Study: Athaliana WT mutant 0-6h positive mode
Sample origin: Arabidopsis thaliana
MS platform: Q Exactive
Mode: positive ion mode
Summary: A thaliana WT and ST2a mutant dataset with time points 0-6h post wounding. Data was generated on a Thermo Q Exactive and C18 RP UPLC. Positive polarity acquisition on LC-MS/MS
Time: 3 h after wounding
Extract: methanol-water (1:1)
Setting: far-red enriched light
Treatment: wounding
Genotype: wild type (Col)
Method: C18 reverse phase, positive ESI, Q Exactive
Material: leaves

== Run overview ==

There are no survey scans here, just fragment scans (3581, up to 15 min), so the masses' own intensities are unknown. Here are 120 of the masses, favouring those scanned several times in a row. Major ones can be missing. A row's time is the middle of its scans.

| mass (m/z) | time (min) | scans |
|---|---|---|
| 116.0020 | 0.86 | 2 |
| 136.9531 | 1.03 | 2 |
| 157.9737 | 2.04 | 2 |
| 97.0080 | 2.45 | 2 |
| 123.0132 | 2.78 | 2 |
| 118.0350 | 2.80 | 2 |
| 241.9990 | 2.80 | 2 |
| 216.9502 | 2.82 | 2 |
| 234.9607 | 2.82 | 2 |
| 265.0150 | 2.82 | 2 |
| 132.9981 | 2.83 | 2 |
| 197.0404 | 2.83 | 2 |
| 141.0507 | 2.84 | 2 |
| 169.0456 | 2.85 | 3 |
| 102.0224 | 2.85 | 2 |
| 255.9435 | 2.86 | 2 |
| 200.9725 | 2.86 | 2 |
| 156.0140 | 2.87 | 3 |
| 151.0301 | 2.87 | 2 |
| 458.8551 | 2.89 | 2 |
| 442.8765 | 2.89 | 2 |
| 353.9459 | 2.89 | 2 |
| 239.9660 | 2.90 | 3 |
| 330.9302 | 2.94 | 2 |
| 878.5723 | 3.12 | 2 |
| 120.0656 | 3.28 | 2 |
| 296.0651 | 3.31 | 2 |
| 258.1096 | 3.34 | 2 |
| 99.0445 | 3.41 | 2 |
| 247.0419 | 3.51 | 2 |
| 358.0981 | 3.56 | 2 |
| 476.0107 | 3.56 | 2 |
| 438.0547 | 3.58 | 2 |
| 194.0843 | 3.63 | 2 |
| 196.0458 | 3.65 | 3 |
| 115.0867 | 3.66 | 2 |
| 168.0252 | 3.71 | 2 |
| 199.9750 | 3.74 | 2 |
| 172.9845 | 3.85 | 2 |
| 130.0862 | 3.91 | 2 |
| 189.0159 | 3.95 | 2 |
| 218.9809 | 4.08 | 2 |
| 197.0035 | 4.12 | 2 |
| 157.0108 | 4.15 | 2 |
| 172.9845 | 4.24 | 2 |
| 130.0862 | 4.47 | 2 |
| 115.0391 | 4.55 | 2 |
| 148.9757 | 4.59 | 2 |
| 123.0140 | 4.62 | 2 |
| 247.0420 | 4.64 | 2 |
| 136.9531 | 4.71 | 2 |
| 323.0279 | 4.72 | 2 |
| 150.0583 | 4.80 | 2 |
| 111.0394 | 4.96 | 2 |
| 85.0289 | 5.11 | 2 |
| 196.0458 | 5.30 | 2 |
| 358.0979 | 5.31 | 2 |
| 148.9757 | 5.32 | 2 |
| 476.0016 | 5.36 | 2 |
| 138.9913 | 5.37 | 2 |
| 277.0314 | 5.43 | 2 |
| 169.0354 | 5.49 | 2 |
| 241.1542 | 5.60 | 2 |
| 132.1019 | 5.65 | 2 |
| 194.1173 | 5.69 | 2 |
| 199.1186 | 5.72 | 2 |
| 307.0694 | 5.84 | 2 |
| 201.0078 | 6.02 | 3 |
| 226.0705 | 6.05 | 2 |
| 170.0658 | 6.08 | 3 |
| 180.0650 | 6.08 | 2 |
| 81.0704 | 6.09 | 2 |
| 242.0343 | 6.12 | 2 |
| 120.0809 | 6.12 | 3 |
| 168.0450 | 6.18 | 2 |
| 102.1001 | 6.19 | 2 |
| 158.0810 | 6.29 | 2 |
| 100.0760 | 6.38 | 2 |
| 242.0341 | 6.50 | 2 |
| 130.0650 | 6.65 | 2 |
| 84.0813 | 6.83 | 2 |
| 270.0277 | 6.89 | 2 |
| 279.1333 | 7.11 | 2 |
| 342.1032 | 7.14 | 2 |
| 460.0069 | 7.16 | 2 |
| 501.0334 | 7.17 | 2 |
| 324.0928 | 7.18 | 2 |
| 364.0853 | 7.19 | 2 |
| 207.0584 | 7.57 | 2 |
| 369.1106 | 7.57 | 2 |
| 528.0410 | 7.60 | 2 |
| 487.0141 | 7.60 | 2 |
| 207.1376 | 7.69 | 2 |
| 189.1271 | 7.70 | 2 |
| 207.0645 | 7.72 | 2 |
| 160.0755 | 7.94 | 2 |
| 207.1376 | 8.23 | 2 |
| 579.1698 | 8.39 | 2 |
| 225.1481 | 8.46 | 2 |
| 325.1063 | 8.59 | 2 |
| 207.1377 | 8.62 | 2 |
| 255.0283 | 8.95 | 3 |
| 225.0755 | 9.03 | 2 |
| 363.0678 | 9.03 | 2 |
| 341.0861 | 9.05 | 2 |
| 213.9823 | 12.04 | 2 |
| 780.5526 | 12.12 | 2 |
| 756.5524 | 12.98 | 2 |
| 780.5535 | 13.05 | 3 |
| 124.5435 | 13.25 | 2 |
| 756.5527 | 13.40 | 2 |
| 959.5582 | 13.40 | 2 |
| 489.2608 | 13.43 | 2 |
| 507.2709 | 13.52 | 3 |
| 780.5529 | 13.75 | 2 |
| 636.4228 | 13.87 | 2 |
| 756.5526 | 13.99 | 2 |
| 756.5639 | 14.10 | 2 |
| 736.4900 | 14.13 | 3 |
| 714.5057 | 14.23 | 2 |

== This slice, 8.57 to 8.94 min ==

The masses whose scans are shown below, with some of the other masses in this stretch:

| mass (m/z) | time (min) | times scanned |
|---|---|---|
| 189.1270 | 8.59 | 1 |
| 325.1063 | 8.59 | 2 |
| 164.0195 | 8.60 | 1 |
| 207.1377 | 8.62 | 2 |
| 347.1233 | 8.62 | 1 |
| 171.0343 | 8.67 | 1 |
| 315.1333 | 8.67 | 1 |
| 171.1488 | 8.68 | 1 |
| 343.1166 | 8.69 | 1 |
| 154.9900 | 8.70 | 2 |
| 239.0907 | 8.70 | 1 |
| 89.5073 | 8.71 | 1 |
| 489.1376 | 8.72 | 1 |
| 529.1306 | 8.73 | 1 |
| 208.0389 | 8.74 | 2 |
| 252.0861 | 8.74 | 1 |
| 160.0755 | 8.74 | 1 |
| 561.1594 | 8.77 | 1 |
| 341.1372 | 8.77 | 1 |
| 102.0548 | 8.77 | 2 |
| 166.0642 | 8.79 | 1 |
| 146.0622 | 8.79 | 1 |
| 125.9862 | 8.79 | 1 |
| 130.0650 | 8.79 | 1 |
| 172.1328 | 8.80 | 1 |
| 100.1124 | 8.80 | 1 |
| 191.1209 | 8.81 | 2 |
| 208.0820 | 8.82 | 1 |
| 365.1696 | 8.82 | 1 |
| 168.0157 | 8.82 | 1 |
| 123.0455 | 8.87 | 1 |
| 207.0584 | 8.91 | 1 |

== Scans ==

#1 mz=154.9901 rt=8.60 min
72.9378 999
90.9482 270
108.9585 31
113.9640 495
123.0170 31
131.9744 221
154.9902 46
Likely inorganic or metal-containing ion.

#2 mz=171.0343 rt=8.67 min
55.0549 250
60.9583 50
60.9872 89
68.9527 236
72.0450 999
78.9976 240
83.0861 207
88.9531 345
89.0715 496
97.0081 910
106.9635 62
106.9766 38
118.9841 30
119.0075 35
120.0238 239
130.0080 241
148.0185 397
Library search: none. No formula scored well. Small ions: 55.0549 C4H7+.

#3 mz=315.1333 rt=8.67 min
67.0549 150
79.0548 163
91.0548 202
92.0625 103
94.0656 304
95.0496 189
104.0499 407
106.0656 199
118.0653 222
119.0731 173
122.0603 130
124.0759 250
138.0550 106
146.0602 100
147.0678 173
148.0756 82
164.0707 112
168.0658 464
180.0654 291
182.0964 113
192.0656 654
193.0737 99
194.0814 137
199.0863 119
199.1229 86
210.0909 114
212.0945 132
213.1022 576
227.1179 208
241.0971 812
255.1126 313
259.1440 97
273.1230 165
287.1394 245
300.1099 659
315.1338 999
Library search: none. No formula scored well. Mass differences fit CO to 287.1394, C2H2O to 273.1230, C2H4O2 to 255.1126. Small ions: 168.0658 C8H10NO3+, 138.0550 C7H8NO2+, 124.0759 C7H10NO+, 122.0603 C7H8NO+, 118.0653 C8H8N+, 106.0656 C7H8N+, 104.0499 C7H6N+, 95.0496 C6H7O+, 94.0656 C6H8N+, 91.0548 C7H7+, 79.0548 C6H7+, 67.0549 C5H7+.

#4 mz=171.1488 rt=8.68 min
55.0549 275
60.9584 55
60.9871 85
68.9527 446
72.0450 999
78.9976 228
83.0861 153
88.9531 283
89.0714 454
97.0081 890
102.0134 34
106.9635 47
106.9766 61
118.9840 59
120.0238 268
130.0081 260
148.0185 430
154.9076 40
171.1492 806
[M+H]+ of C9H18N2O; best candidate, uncertain: 3-Cyclohexyl-1,1-dimethylurea, CN(C)C(=O)NC1CCCCC1. Much of the strong signal is not assigned to this ion.

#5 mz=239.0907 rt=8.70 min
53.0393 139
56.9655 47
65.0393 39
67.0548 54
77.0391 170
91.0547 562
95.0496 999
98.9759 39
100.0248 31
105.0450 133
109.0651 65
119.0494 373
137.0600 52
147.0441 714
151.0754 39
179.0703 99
C12H15O5+; most likely C12H14O5 as [M+H]+. No structure assigned.
Peaks:
53.0393 C4H5+
67.0548 C5H7+
77.0391 C6H5+
91.0547 C7H7+
95.0496 C6H7O+
109.0651 C7H9O+
119.0494 C8H7O+
137.0600 C8H9O2+
147.0441 C9H7O2+ (C3H8O3 lost)
179.0703 C10H11O3+ (C2H4O2 lost)

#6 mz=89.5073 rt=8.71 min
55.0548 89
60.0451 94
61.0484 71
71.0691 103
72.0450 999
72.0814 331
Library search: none. No formula scored well.

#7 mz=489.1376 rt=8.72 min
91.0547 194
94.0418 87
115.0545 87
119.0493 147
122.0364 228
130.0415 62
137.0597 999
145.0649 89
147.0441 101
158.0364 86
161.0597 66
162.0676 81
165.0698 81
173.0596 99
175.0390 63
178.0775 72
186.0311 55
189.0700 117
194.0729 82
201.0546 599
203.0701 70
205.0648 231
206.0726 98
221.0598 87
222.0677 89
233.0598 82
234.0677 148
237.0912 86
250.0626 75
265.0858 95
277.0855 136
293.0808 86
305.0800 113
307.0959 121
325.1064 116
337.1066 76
[M+H]+ of C24H24O11, probably COc1cc(C2Oc3c(OC)cc(C=CC(=O)OC(CC(=O)O)C(=O)O)cc3C2CO)ccc1O. Class: 2-arylbenzofuran flavonoids.
Peaks:
91.0547 C7H7+ benzyl/tropylium
115.0545 C9H7+
119.0493 C8H7O+
122.0364 C7H6O2+•
137.0597 C8H9O2+
145.0649 C10H9O+
147.0441 C9H7O2+ coumaroyl acylium
161.0597 C10H9O2+
165.0698 C13H9+
173.0596 C11H9O2+
175.0390 C10H7O3+
189.0700 C15H9+
201.0546 C12H9O3+
203.0701 C12H11O3+
205.0648 C15H9O+
221.0598 C15H9O2+
233.0598 C16H9O2+
234.0677 C16H10O2+•
237.0912 C16H13O2+
265.0858 C17H13O3+
293.0808 C18H13O4+
Ranked candidates for C24H24O11 [M+H]+:
COc1cc(C2Oc3c(OC)cc(C=CC(=O)OC(CC(=O)O)C(=O)O)cc3C2CO)ccc1O (0.72)
other (0.28)

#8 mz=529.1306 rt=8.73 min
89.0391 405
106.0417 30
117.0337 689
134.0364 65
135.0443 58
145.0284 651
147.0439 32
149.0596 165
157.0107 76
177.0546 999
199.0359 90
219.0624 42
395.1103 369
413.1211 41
Tentatively Feruloylmalate(4-O-8)Coniferyl alcohol-2, COc1cc(C(O)C(CO)Oc2ccc(C=CC(=O)OC(CC(=O)O)C(=O)O)cc2OC)ccc1O or a related isomer (C24H26O12, [M+Na]+). Class: Cinnamic acids and derivatives.
Peaks:
89.0391 C7H5+
117.0337 C8H5O+
135.0443 C8H7O2+
145.0284 C9H5O2+
149.0596 C9H9O2+
157.0107 C4H6NaO5+
177.0546 C10H9O3+
395.1103 C20H20NaO7+
413.1211 C20H22NaO8+

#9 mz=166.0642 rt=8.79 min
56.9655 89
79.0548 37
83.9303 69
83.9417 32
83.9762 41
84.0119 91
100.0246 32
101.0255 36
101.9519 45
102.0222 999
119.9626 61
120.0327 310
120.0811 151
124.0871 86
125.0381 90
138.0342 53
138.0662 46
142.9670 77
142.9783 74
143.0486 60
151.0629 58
Likely calcium adduct ion: CaC6H15ONa+.

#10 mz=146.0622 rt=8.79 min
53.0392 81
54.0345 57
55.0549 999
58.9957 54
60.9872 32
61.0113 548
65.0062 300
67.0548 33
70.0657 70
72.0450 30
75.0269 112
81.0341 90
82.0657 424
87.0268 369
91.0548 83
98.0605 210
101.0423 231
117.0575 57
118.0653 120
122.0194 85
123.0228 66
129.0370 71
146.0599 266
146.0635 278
C6H12NOS+; most likely C6H11NOS as [M+H]+. No structure assigned.
Peaks:
53.0392 C4H5+ (C2H7NOS lost)
54.0345 C3H4N+ (C3H8OS lost)
55.0549 C4H7+ (C2H5NOS lost)
58.9957 C2H3S+ (C4H9NO lost)
61.0113 C2H5S+ (C4H7NO lost)
65.0062 CH5OS+ (C5H7N lost)
70.0657 C4H8N+ (C2H4OS lost)
75.0269 C3H7S+ (C3H5NO lost)
81.0341 C5H5O+
82.0657 C5H8N+ (CH4OS lost)
87.0268 C4H7S+ (C2H5NO lost)
98.0605 C5H8NO+ (CH4S lost)
101.0423 C5H9S+ (CH3NO lost)
129.0370 C6H9OS+ (NH3 lost)
146.0635 precursor

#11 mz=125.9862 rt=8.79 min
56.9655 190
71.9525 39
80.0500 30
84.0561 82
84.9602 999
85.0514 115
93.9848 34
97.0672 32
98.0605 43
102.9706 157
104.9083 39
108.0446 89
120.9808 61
Likely calcium adduct ion: CaC3H4NO2+.

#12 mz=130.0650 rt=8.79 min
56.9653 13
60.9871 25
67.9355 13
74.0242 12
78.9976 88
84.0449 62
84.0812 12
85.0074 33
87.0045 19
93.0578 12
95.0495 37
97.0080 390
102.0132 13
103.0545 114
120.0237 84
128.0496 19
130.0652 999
Composition C9H8N+; not identified further.

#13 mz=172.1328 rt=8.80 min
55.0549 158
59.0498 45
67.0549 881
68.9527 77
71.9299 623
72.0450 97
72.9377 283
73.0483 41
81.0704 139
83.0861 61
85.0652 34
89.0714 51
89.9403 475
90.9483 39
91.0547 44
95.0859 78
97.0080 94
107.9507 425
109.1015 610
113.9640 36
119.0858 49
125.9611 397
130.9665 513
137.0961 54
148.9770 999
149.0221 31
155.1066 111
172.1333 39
Composition C9H18NO2+; not identified further. Much of the strong signal is not assigned to this ion.

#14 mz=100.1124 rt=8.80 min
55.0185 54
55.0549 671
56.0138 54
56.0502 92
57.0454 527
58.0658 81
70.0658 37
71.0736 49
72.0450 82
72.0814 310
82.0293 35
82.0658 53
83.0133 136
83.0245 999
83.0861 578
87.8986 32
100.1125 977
Tentative composition C6H14N+.

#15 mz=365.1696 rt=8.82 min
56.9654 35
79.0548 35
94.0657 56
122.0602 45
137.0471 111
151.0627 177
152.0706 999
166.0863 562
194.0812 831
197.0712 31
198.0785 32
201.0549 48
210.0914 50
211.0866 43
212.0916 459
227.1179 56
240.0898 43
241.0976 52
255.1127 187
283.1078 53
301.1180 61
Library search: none. Formula candidates: C18H25N2O6+ 0.29. Small ions: 152.0706 C8H10NO2+, 94.0657 C6H8N+.

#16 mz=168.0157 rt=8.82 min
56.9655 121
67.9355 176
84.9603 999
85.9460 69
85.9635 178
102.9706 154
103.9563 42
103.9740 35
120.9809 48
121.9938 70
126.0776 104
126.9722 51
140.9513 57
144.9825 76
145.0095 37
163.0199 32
Likely inorganic or metal-containing ion.

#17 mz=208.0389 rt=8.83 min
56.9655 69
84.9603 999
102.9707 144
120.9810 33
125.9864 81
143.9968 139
Likely inorganic or metal-containing ion.

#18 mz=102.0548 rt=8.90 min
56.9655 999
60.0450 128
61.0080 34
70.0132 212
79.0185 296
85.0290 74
Tentative composition C4H8NO2+. Much of the strong signal is not assigned to this ion.

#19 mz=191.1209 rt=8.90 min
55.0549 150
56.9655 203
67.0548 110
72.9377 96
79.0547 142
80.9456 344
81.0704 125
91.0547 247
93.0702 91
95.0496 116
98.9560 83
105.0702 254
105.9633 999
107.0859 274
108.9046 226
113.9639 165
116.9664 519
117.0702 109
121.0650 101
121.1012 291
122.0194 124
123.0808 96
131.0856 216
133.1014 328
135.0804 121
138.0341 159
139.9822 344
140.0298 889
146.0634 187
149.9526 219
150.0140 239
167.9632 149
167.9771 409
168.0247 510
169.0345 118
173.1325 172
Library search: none. No formula scored well. Mass differences fit C2H7N to 146.0634. Small ions: 55.0549 C4H7+.

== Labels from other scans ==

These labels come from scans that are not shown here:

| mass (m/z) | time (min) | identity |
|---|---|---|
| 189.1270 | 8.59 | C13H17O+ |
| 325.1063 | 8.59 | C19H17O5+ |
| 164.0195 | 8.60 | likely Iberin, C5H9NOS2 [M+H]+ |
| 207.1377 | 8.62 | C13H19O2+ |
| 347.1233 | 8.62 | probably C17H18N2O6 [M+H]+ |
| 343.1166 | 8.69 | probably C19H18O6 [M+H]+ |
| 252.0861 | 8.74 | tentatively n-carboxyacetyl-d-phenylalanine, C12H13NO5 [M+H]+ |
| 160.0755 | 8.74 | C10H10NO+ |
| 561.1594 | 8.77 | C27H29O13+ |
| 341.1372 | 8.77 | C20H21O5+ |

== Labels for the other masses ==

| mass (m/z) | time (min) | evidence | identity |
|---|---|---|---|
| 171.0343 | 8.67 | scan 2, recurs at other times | unknown (perhaps background, or a peak's tail) |
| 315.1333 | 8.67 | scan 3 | unknown |
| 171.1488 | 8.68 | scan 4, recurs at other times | tentatively 3-Cyclohexyl-1,1-dimethylurea, C9H18N2O [M+H]+ (the spectrum may be mixed) (perhaps background, or a peak's tail) |
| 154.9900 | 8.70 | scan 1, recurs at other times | probably an inorganic or metal-containing ion (perhaps background, or a peak's tail) |
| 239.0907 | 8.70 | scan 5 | probably C12H14O5 [M+H]+ |
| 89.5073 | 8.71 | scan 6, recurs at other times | unknown (perhaps background, or a peak's tail) |
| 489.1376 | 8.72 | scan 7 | likely COc1cc(C2Oc3c(OC)cc(C=CC(=O)OC(CC(=O)O)C(=O)O)cc3C2CO)ccc1O, C24H24O11 [M+H]+ |
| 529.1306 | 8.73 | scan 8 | tentatively Feruloylmalate(4-O-8)Coniferyl alcohol-2 or an isomer, C24H26O12 [M+Na]+ |
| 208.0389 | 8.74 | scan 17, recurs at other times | probably an inorganic or metal-containing ion (perhaps background, or a peak's tail) |
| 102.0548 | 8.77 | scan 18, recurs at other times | tentatively C4H8NO2+ (the spectrum may be mixed) (perhaps background, or a peak's tail) |
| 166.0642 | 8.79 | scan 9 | probably a calcium adduct ion |
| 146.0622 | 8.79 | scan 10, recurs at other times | probably C6H11NOS [M+H]+ (perhaps background, or a peak's tail) |
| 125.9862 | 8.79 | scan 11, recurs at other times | probably a calcium adduct ion (perhaps background, or a peak's tail) |
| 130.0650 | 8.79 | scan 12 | probably C9H8N+ |
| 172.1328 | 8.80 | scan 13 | probably C9H18NO2+ (the spectrum may be mixed) |
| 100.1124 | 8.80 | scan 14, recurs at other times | tentatively C6H14N+ (perhaps background, or a peak's tail) |
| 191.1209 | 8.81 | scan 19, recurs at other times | unknown (perhaps background, or a peak's tail) |
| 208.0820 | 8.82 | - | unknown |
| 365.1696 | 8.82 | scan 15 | unknown |
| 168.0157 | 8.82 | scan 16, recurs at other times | probably an inorganic or metal-containing ion (perhaps background, or a peak's tail) |
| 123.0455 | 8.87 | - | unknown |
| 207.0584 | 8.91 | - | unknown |